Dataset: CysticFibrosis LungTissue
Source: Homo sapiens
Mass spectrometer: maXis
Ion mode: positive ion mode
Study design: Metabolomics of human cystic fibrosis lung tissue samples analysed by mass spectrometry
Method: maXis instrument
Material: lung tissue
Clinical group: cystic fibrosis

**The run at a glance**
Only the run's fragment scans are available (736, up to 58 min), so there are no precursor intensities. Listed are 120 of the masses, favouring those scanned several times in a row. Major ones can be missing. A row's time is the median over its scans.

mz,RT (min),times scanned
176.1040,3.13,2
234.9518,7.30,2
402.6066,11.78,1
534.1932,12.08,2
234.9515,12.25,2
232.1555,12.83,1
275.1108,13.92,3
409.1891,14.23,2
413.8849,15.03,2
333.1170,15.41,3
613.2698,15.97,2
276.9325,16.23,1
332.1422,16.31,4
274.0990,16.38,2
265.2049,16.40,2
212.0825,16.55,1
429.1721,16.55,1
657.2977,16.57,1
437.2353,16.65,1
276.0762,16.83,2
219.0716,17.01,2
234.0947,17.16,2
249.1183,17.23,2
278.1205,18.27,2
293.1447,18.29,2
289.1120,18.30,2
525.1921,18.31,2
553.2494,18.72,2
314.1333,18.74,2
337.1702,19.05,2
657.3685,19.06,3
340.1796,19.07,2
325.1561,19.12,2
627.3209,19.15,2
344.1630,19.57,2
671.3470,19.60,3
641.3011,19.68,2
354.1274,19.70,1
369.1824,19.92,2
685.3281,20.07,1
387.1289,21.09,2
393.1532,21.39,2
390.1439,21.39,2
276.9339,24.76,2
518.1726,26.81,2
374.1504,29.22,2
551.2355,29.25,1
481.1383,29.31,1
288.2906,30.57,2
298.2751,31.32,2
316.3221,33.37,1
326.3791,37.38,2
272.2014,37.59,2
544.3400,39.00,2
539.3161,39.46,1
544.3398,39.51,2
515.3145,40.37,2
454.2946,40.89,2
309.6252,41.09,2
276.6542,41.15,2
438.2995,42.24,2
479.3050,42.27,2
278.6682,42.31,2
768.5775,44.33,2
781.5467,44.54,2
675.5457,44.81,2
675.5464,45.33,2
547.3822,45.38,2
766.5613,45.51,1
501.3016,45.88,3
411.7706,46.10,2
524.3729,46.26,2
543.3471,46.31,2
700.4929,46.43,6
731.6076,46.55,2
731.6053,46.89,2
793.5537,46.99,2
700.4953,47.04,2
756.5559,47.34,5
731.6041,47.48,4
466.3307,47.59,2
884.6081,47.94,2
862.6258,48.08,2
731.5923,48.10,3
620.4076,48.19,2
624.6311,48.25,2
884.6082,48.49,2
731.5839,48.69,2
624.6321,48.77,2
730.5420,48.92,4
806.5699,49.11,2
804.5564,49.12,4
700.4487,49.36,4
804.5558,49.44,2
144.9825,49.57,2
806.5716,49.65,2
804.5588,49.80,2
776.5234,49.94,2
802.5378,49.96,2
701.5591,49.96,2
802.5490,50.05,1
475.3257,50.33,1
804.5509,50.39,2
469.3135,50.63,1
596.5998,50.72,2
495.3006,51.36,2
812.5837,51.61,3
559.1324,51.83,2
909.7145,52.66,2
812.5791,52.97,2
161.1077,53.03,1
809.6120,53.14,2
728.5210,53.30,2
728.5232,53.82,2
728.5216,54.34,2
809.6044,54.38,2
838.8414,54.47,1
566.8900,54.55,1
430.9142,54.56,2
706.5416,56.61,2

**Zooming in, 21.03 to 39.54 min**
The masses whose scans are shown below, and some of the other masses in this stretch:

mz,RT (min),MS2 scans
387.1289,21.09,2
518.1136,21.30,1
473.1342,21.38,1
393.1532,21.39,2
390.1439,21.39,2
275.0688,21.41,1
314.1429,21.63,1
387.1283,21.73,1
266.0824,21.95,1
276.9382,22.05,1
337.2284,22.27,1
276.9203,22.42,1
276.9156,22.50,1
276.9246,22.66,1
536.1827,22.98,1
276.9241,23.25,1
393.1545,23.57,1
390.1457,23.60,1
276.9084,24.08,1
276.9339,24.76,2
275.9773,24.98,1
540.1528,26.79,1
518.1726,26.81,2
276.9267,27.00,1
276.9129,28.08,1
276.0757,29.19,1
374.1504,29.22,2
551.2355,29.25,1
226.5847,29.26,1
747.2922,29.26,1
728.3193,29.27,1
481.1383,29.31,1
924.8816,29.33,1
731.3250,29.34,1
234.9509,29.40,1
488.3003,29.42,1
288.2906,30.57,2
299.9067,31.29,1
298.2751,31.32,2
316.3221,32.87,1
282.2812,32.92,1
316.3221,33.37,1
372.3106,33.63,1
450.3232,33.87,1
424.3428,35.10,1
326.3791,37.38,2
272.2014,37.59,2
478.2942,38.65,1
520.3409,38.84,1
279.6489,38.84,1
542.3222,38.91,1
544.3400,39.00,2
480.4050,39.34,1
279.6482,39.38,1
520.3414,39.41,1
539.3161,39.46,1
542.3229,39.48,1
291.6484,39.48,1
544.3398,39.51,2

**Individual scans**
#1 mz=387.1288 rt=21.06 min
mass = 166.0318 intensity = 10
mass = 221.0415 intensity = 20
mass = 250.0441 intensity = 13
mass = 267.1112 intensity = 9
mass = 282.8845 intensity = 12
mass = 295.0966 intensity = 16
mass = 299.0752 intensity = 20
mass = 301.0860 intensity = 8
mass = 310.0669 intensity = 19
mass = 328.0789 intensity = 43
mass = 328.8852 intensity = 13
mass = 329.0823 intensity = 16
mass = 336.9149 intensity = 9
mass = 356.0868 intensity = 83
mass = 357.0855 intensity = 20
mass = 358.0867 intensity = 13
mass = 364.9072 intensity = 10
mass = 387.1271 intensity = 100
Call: Likely Axitinib, CNC(=O)c1ccccc1Sc1ccc2c(C=Cc3ccccn3)[nH]nc2c1 (C22H18N4OS, [M+H]+). Class: Thioethers.
Ranked candidates for C22H18N4OS [M+H]+: 0.76 Axitinib, CNC(=O)c1ccccc1Sc1ccc2c(C=Cc3ccccn3)[nH]nc2c1; 0.24 something else
Assigned peaks: 166.0318 = C8H8NOS+ (piece *Sc1ccccc1C(=O)NC); 221.0415 = C15H9S+ (C7H10N4O lost); 250.0441 = C14H8N3S+ (C8H11NO lost); 295.0966 = C19H11N4+ (C3H8OS lost); 310.0669 = C21H12NS+ (CH7N3O lost); 328.0789 = C21H14NOS+ (CH5N3 lost); 356.0868 = C21H14N3OS+ (CH5N lost); 387.1271 = C22H19N4OS+ precursor

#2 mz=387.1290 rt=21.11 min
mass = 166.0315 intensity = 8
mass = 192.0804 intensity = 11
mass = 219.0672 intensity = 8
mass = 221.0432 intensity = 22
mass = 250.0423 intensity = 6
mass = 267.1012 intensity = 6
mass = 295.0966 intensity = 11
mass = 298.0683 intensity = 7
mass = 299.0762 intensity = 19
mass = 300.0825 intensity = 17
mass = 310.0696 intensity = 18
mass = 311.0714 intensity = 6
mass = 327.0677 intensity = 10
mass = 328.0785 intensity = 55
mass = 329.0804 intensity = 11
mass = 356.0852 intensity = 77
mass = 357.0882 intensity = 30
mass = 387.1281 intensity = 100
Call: Likely Axitinib, CNC(=O)c1ccccc1Sc1ccc2c(C=Cc3ccccn3)[nH]nc2c1 (C22H18N4OS, [M+H]+). Class: Thioethers.
Ranked candidates for C22H18N4OS [M+H]+: 0.79 Axitinib, CNC(=O)c1ccccc1Sc1ccc2c(C=Cc3ccccn3)[nH]nc2c1; 0.21 something else
Assigned peaks: 166.0315 = C8H8NOS+ (piece *Sc1ccccc1C(=O)NC); 192.0804 = C14H10N+ (C8H9N3OS lost); 219.0672 = C13H7N4+ (C9H12OS lost); 221.0432 = C15H9S+ (C7H10N4O lost); 295.0966 = C19H11N4+ (C3H8OS lost); 298.0683 = C20H12NS+ (C2H7N3O lost); 300.0825 = C20H14NS+ (C2H5N3O lost); 310.0696 = C21H12NS+ (CH7N3O lost); 327.0677 = C19H11N4S+ (C3H8O lost); 328.0785 = C21H14NOS+ (CH5N3 lost); 356.0852 = C21H14N3OS+ (CH5N lost); 387.1281 = C22H19N4OS+ precursor

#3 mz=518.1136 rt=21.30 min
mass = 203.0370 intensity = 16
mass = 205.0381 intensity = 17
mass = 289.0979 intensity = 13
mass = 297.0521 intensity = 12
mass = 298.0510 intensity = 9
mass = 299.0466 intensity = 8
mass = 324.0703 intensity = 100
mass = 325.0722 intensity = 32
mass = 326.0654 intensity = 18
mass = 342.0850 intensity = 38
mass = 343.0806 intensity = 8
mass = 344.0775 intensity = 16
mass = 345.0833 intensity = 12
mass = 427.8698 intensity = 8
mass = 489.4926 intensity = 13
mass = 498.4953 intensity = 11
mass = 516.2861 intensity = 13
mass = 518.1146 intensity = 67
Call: Ion C24H22ClFN3O7+, likely [M+H]+ of C24H21ClFN3O7; structure open.
Ranked candidates for C24H21ClFN3O7 [M+H]+: 0.38 1-hydroxymidazolam beta-glucuronide, O=C(O)C1OC(OCc2ncc3n2-c2ccc(Cl)cc2C(c2ccccc2F)=NC3)C(O)C(O)C1O; 0.16 4-hydroxymidazolam beta-glucuronide, Cc1ncc2n1-c1ccc(Cl)cc1C(c1ccccc1F)=NC2OC1OC(C(=O)O)C(O)C(O)C1O; 0.07 O=C(O)C1OC(OCc2cnc3n2-c2ccc(Cl)cc2C(c2ccccc2F)=NC3)C(O)C(O)C1O; 0.39 something else

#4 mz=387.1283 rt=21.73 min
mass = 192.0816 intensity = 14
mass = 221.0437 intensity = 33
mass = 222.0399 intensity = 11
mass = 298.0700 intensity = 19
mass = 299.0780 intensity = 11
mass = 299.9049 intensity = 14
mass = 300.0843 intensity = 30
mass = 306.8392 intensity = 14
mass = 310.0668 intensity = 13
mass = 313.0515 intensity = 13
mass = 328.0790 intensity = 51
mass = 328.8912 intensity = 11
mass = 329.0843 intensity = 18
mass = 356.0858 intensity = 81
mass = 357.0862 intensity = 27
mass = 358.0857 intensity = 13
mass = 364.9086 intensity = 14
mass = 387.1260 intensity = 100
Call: [M+H]+ of C22H18N4OS: Axitinib, CNC(=O)c1ccccc1Sc1ccc2c(C=Cc3ccccn3)[nH]nc2c1, or an isomer much like it. Class: Thioethers.
Ranked candidates for C22H18N4OS [M+H]+: 0.48 Axitinib, CNC(=O)c1ccccc1Sc1ccc2c(C=Cc3ccccn3)[nH]nc2c1; 0.52 something else
Assigned peaks: 192.0816 = C14H10N+ (C8H9N3OS lost); 222.0399 = C14H8NS+ (C8H11N3O lost); 298.0700 = C20H12NS+ (C2H7N3O lost); 300.0843 = C20H14NS+ (C2H5N3O lost); 310.0668 = C21H12NS+ (CH7N3O lost); 328.0790 = C21H14NOS+ (CH5N3 lost); 356.0858 = C21H14N3OS+ (CH5N lost); 387.1260 = C22H19N4OS+ precursor

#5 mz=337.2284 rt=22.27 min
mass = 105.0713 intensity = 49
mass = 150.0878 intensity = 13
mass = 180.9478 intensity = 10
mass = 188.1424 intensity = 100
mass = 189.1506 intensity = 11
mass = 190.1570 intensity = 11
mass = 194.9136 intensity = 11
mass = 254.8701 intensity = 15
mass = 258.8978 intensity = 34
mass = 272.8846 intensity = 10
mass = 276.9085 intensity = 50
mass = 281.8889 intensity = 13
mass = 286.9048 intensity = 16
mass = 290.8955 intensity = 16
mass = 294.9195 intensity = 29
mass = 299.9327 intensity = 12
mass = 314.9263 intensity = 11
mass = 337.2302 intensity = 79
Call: Ion formula probably C22H29N2O+.

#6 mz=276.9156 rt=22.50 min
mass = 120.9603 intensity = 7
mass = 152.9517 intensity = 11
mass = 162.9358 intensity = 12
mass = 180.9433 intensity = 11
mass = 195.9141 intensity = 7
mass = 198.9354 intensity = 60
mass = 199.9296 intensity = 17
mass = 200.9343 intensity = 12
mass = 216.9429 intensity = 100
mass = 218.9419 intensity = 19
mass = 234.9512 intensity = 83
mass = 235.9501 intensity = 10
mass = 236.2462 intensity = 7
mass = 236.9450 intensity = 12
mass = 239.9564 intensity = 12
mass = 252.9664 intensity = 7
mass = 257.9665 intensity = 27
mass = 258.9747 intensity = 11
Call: Reads as inorganic or metal-containing ion.

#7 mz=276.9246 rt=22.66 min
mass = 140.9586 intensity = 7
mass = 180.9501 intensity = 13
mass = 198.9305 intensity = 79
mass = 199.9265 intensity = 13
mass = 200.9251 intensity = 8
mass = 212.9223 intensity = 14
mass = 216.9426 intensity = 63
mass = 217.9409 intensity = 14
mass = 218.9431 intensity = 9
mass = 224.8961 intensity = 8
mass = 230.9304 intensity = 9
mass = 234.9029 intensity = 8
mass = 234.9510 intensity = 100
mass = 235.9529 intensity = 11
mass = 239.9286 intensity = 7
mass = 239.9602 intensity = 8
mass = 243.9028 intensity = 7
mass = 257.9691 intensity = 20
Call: Reads as inorganic or metal-containing ion.

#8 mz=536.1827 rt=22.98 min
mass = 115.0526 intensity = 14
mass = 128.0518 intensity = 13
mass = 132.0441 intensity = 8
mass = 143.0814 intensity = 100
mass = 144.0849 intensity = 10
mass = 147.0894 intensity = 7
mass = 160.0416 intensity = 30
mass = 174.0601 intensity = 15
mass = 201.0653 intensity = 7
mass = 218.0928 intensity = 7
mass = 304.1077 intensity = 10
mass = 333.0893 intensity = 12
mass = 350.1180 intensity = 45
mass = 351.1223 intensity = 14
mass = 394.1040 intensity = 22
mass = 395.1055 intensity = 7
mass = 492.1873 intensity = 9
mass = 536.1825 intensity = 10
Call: Tentatively CCN1CCN(C(=O)NC(C(=O)NC(C(=O)O)C2NC(C(=O)O)C(C)(C)S2)c2ccccc2)C(=O)C1=O or a related isomer (C23H29N5O8S, [M+H]+). Class: Carboxylic acids and derivatives.
Ranked candidates for C23H29N5O8S [M+H]+: 0.38 CCN1CCN(C(=O)NC(C(=O)NC(C(=O)O)C2NC(C(=O)O)C(C)(C)S2)c2ccccc2)C(=O)C1=O; 0.62 something else
Assigned peaks: 115.0526 = C9H7+; 128.0518 = C6H10NS+; 132.0441 = C8H6NO+; 143.0814 = C6H11N2O2+; 174.0601 = C7H12NO2S+; 218.0928 = C11H12N3O2+; 492.1873 = C22H30N5O6S+ (CO2 lost); 536.1825 = C23H30N5O8S+ precursor

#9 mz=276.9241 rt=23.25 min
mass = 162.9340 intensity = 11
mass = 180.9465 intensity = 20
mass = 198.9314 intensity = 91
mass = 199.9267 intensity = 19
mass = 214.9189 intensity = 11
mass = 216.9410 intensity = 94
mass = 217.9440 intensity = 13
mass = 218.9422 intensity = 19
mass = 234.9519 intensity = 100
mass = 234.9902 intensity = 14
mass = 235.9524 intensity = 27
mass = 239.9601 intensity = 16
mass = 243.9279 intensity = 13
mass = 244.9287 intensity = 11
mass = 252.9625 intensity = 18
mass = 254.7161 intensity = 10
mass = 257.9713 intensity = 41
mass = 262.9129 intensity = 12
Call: Reads as inorganic or metal-containing ion.

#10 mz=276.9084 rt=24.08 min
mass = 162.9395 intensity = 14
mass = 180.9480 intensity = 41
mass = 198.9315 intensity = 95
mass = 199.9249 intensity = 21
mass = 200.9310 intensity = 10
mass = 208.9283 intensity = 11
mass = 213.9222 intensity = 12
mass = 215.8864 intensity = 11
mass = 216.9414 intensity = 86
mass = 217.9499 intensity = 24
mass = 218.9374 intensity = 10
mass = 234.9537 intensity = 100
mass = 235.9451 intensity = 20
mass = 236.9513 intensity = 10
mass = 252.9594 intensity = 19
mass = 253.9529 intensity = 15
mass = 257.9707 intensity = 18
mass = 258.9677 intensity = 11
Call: Reads as inorganic or metal-containing ion.

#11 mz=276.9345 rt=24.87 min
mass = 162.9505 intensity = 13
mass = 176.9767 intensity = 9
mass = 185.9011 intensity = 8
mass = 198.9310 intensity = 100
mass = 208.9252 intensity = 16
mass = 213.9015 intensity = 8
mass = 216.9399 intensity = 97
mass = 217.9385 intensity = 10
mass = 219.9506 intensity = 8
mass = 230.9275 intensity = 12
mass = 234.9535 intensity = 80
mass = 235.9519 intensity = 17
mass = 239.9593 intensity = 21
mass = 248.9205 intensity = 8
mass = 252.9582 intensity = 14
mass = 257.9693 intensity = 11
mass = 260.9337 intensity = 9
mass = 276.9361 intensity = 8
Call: Reads as inorganic or metal-containing ion.

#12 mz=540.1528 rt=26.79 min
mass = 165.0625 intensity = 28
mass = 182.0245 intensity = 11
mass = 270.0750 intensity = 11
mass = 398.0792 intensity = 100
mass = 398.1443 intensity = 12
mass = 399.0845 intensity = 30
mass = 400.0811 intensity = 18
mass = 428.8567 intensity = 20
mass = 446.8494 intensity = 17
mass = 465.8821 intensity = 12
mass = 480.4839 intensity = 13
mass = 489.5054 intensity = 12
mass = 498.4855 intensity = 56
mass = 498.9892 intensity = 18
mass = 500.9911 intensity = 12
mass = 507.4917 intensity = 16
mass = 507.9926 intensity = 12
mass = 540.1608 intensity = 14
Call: Tentatively piperacillin, CCN1CCN(C(=O)NC(C(=O)NC2C(=O)N3C2SC(C)(C)C3C(=O)O)c2ccccc2)C(=O)C1=O or a related isomer (C23H27N5O7S, [M+Na]+).

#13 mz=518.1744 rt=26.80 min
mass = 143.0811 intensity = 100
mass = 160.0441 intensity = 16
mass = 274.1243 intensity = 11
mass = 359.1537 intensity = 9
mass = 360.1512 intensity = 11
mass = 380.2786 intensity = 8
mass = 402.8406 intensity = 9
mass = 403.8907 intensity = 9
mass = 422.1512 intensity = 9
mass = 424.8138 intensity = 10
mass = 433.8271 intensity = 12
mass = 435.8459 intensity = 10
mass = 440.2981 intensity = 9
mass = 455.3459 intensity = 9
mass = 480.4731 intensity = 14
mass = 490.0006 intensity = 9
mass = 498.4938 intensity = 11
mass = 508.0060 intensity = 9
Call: Comes out with scan 12, and the two masses fit one molecule, C23H27N5O7S, as [M+Na]+ there and [M+H]+ here. Tentatively piperacillin, CCN1CCN(C(=O)NC(C(=O)NC2C(=O)N3C2SC(C)(C)C3C(=O)O)c2ccccc2)C(=O)C1=O or a related isomer (C23H27N5O7S, [M+H]+).
Assigned peaks: 143.0811 = C6H11N2O2+; 160.0441 = C6H10NO2S+

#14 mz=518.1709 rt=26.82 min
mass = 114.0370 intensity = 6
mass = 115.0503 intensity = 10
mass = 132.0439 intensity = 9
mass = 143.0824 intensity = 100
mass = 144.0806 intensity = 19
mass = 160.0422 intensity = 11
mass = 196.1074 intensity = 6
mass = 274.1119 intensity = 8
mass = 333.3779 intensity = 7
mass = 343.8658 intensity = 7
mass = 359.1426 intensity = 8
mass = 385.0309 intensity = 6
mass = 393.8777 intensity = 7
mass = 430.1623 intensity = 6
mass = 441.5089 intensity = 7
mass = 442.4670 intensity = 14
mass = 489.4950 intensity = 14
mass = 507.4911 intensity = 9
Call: Elutes with scan 12, and the two masses fit one molecule, C23H27N5O7S, as [M+Na]+ there and [M+H]+ here. Tentatively piperacillin, CCN1CCN(C(=O)NC(C(=O)NC2C(=O)N3C2SC(C)(C)C3C(=O)O)c2ccccc2)C(=O)C1=O or a related isomer (C23H27N5O7S, [M+H]+). Class: Carboxylic acids and derivatives.
Assigned peaks: 114.0370 = C5H8NS+; 115.0503 = C4H7N2O2+; 132.0439 = C8H6NO+; 143.0824 = C6H11N2O2+; 144.0806 = C10H10N+; 160.0422 = C6H10NO2S+; 196.1074 = C9H14N3O2+

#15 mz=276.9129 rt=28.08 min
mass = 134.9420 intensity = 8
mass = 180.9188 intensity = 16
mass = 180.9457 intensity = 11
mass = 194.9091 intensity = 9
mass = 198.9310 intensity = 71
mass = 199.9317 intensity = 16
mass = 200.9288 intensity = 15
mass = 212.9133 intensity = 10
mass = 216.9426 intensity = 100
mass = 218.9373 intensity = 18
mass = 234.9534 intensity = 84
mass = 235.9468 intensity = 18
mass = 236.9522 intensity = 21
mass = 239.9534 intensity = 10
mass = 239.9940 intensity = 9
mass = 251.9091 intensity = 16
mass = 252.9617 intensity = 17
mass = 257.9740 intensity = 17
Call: Reads as inorganic or metal-containing ion.

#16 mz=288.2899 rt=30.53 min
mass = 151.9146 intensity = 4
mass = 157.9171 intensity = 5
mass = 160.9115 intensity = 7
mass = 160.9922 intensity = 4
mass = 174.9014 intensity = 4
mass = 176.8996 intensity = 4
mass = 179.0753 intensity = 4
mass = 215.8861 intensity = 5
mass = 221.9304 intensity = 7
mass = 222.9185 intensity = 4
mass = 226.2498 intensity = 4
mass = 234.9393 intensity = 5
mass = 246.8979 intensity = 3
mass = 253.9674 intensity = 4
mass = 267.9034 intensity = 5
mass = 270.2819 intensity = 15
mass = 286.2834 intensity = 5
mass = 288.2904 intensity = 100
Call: Ion formula probably C17H38NO2+.

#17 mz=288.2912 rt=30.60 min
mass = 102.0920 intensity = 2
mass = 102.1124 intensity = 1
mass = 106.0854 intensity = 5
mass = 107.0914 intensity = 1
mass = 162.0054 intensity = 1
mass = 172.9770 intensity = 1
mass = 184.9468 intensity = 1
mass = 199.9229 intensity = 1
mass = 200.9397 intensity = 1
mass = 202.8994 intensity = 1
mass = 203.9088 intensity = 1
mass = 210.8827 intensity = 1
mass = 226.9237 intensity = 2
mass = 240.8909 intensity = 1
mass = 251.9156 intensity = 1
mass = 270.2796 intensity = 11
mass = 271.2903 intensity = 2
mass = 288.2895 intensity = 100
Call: Ion formula probably C17H38NO2+.
Ranked candidates for C17H34O2 [M+NH4]+: 0.24 Methyl hexadecanoate, CCCCCCCCCCCCCCCC(=O)OC; 0.06 FA 17:0, CCCCCCCCCCCCCCCCC(=O)O; 0.70 something else
Assigned peaks: 102.0920 = C5H12NO+ (C12H26O lost); 106.0854 = C4H12NO2+ (C13H26 lost); 270.2796 = C17H36NO+ (H2O lost); 288.2895 = C17H38NO2+ precursor

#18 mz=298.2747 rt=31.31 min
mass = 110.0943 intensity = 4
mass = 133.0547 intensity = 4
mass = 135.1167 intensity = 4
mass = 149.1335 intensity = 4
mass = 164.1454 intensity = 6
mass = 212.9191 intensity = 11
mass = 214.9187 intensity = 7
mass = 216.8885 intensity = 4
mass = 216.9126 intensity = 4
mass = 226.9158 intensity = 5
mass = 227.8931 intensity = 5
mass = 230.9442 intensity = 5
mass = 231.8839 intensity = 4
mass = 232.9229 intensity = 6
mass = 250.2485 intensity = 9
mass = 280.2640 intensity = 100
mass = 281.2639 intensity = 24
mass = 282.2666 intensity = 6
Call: The ion is C18H36NO2+. A better scan would help confirm this.
Ranked candidates for C18H35NO2 [M+H]+: 0.15 Cassine, CC(=O)CCCCCCCCCCC1CCC(O)C(C)N1; 0.85 something else
Assigned peaks: 280.2640 = C18H34NO+ (H2O lost)

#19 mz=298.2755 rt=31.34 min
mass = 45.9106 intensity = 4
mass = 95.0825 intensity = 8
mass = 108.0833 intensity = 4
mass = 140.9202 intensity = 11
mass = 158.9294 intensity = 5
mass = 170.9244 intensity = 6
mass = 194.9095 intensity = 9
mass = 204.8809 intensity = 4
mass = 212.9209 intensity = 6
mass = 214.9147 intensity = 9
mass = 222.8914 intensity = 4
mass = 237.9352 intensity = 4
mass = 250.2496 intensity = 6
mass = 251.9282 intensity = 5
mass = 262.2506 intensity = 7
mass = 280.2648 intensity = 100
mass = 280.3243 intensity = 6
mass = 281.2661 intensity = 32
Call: The ion is C18H36NO2+.
Ranked candidates for C18H35NO2 [M+H]+: 0.19 Cassine, CC(=O)CCCCCCCCCCC1CCC(O)C(C)N1; 0.81 something else
Assigned peaks: 262.2506 = C18H32N+ (2 H2O lost); 280.2648 = C18H34NO+ (H2O lost)

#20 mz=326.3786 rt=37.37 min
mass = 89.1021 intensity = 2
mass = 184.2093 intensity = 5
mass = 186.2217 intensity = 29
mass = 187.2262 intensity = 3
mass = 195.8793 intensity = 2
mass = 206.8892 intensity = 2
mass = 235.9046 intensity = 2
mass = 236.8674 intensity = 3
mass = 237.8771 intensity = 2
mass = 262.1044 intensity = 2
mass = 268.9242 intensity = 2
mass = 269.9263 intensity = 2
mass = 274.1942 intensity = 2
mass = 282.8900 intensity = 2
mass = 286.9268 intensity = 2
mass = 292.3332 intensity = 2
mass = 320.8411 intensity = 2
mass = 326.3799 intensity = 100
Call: Tentatively Didecyl-dimethylammonium, CCCCCCCCCC[N+](C)(C)CCCCCCCCCC or a related isomer (C22H48N, [M]+).
Ranked candidates for C22H48N [M]+: 0.39 Didecyl-dimethylammonium, CCCCCCCCCC[N+](C)(C)CCCCCCCCCC; 0.61 something else
Assigned peaks: 186.2217 = C12H28N+ (C10H20 lost); 326.3799 = C22H48N+ precursor

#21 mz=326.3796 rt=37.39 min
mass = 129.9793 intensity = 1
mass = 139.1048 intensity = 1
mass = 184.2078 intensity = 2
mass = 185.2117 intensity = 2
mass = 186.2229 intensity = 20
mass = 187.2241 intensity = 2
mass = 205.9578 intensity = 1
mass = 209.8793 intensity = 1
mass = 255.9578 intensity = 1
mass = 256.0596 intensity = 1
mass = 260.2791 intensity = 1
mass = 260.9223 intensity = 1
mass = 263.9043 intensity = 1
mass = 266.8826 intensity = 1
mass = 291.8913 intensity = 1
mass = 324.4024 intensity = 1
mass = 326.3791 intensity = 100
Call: Tentatively Didecyl-dimethylammonium, CCCCCCCCCC[N+](C)(C)CCCCCCCCCC or a related isomer (C22H48N, [M]+). Class: Organonitrogen compounds. A better scan would help confirm this.
Ranked candidates for C22H48N [M]+: 0.24 Didecyl-dimethylammonium, CCCCCCCCCC[N+](C)(C)CCCCCCCCCC; 0.76 something else
Assigned peaks: 184.2078 = C12H26N+ (C10H22 lost); 186.2229 = C12H28N+ (C10H20 lost); 326.3791 = C22H48N+ precursor

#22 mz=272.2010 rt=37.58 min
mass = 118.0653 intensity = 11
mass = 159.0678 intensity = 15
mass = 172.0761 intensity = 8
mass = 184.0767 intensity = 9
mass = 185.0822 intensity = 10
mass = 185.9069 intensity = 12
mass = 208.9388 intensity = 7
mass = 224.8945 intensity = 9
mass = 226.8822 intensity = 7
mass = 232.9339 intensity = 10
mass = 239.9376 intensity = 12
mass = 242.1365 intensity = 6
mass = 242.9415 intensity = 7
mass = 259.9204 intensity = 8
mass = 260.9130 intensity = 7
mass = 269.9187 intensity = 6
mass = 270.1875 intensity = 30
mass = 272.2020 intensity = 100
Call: Ion C18H26NO+, likely [M+H]+ of C18H25NO; structure open.

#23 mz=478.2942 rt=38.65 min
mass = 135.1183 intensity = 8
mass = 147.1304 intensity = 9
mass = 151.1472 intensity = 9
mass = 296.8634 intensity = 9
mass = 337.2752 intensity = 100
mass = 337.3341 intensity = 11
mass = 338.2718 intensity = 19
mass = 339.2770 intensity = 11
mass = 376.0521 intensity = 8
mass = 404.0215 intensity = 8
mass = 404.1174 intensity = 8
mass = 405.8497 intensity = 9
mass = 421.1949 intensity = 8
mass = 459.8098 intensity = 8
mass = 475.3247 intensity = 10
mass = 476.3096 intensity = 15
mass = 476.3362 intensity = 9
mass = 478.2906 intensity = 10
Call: Ion formula probably C23H45NO7P+. Class: Glycerophospholipids.
Assigned peaks: 135.1183 = C10H15+; 151.1472 = C11H19+; 337.2752 = C21H37O3+ (C2H8NO4P lost); 338.2718 = C20H36NO3+ (C3H9O4P lost); 478.2906 = C23H45NO7P+ precursor

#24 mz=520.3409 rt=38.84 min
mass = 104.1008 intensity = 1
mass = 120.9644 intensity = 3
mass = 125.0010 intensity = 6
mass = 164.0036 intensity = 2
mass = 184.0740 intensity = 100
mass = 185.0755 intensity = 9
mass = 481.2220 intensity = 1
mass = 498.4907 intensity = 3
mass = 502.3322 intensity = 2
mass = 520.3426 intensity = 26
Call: Probably LPC 18:2, C26H50NO7P, as [M+H]+.
Assigned peaks: 125.0010 = C2H6O4P+; 520.3426 = C26H51NO7P+ precursor

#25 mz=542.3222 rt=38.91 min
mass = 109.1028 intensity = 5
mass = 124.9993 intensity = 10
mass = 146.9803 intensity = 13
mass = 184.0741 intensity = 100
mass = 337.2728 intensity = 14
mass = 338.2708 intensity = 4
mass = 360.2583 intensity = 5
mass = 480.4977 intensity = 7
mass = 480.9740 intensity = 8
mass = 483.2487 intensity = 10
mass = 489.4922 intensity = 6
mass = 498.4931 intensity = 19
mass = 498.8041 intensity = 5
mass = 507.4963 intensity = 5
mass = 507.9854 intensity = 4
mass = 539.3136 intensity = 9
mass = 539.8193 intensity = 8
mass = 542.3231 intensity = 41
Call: Comes out with scan 24, and together they fit one molecule, C26H50NO7P, as [M+H]+ there and [M+Na]+ here. The ion is then C26H50NNaO7P+.
Assigned peaks: 109.1028 = C8H13+; 483.2487 = C23H41NaO7P+ (C3H9N lost); 542.3231 = C26H50NNaO7P+ precursor

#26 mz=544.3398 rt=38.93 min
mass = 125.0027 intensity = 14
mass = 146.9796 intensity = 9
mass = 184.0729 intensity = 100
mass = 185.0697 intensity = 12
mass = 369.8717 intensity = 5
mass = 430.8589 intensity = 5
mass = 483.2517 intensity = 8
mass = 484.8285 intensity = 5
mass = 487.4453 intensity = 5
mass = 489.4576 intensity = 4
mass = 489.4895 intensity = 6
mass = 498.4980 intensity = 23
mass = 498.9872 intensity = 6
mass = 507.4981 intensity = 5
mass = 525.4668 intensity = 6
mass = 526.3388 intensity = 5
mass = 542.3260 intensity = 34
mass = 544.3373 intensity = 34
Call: Ion C28H51NO7P+, likely [M+H]+ of C28H50NO7P; structure open. Class: Glycerophospholipids.
Assigned peaks: 184.0729 = C5H15NO4P+; 544.3373 = C28H51NO7P+ precursor

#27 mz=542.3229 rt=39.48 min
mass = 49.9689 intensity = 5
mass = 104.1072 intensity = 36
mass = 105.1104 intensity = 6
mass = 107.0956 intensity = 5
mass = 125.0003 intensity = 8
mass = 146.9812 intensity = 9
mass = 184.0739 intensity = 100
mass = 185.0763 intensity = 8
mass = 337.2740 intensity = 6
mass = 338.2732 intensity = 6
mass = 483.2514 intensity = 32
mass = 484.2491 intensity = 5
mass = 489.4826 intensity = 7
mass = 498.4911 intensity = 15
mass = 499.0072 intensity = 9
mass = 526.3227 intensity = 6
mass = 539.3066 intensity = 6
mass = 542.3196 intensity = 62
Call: The ion is C26H50NNaO7P+.
Assigned peaks: 104.1072 = C5H14NO+; 146.9812 = C2H5NaO4P+; 483.2514 = C23H41NaO7P+ (C3H9N lost); 484.2491 = C22H40NNaO7P+ (C4H10 lost); 542.3196 = C26H50NNaO7P+ precursor

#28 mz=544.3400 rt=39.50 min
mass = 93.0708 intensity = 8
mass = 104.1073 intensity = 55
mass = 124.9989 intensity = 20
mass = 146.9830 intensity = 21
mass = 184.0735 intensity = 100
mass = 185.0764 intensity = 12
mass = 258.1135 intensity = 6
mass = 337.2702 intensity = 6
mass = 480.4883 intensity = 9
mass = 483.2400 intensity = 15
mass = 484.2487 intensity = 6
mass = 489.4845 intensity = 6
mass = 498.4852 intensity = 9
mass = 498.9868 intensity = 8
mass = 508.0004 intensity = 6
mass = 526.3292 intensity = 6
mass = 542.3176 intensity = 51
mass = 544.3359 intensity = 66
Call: Tentatively the lipid LPC 20:4 (C28H50NO7P, [M+H]+).
Assigned peaks: 93.0708 = C7H9+; 104.1073 = C5H14NO+; 124.9989 = C2H6O4P+; 146.9830 = C4H4O4P+; 184.0735 = C5H15NO4P+; 258.1135 = C15H16NO3+; 337.2702 = C21H37O3+; 526.3292 = C28H49NO6P+ (H2O lost); 544.3359 = C28H51NO7P+ precursor

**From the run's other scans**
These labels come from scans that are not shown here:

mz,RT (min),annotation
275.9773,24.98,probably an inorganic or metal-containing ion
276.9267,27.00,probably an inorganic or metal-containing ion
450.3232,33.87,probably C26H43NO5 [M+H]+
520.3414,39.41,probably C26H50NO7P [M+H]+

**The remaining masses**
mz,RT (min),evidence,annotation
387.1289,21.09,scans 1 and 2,"likely Axitinib, C22H18N4OS [M+H]+"
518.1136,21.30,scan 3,probably C24H21ClFN3O7 [M+H]+
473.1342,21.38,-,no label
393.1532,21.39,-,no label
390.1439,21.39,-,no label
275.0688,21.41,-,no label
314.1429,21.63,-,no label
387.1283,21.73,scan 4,"Axitinib or an isomer, C22H18N4OS [M+H]+"
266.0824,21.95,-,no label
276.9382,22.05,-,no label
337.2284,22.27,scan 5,tentatively C22H29N2O+
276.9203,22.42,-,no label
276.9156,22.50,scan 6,probably an inorganic or metal-containing ion
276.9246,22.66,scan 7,probably an inorganic or metal-containing ion
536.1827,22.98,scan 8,"tentatively CCN1CCN(C(=O)NC(C(=O)NC(C(=O)O)C2NC(C(=O)O)C(C)(C)S2)c2ccccc2)C(=O)C1=O or an isomer, C23H29N5O8S [M+H]+"
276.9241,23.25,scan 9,probably an inorganic or metal-containing ion
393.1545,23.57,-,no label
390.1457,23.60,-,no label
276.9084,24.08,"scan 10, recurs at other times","probably an inorganic or metal-containing ion (perhaps background, or a peak's tail)"
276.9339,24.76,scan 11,probably an inorganic or metal-containing ion
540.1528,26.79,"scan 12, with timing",probably [M+Na]+ of the molecule that gives 518.1726 (tentatively piperacillin or an isomer)
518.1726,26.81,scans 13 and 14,"tentatively piperacillin or an isomer, C23H27N5O7S [M+H]+"
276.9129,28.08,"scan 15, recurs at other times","probably an inorganic or metal-containing ion (perhaps background, or a peak's tail)"
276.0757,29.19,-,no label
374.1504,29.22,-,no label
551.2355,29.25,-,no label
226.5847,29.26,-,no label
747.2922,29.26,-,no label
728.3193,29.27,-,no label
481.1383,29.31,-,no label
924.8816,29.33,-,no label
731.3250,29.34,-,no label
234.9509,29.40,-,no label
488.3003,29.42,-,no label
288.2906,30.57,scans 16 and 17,tentatively C17H38NO2+
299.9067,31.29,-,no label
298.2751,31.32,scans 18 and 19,probably C18H36NO2+
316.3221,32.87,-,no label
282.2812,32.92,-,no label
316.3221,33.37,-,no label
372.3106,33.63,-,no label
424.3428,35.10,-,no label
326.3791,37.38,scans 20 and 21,"tentatively Didecyl-dimethylammonium or an isomer, C22H48N [M]+, usually a lab contaminant"
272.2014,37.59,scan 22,probably C18H25NO [M+H]+
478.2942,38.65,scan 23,tentatively C23H45NO7P+
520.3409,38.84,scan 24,"likely LPC 18:2, C26H50NO7P [M+H]+"
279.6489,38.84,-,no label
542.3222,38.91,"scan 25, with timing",probably [M+Na]+ of the molecule that gives 520.3409 (likely LPC 18:2)
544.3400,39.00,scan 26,probably C28H50NO7P [M+H]+
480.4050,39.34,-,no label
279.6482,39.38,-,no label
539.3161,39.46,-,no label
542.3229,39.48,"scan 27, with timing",probably [M+Na]+ of the molecule that gives 520.3414 (C26H50NO7P)
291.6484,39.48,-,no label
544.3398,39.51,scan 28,"tentatively LPC 20:4, C28H50NO7P [M+H]+"

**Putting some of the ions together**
- At 26.81 min, 2 masses probably come from one molecule, tentatively piperacillin or an isomer (C23H27N5O7S): 518.1726 [M+H]+ and 540.1528 [M+Na]+.
- At 38.84 min, 2 masses probably come from one molecule, likely LPC 18:2 (C26H50NO7P): 520.3409 [M+H]+ and 542.3222 [M+Na]+.
- At 39.41 min, 2 masses probably come from one molecule, C26H50NO7P: 520.3414 [M+H]+ and 542.3229 [M+Na]+.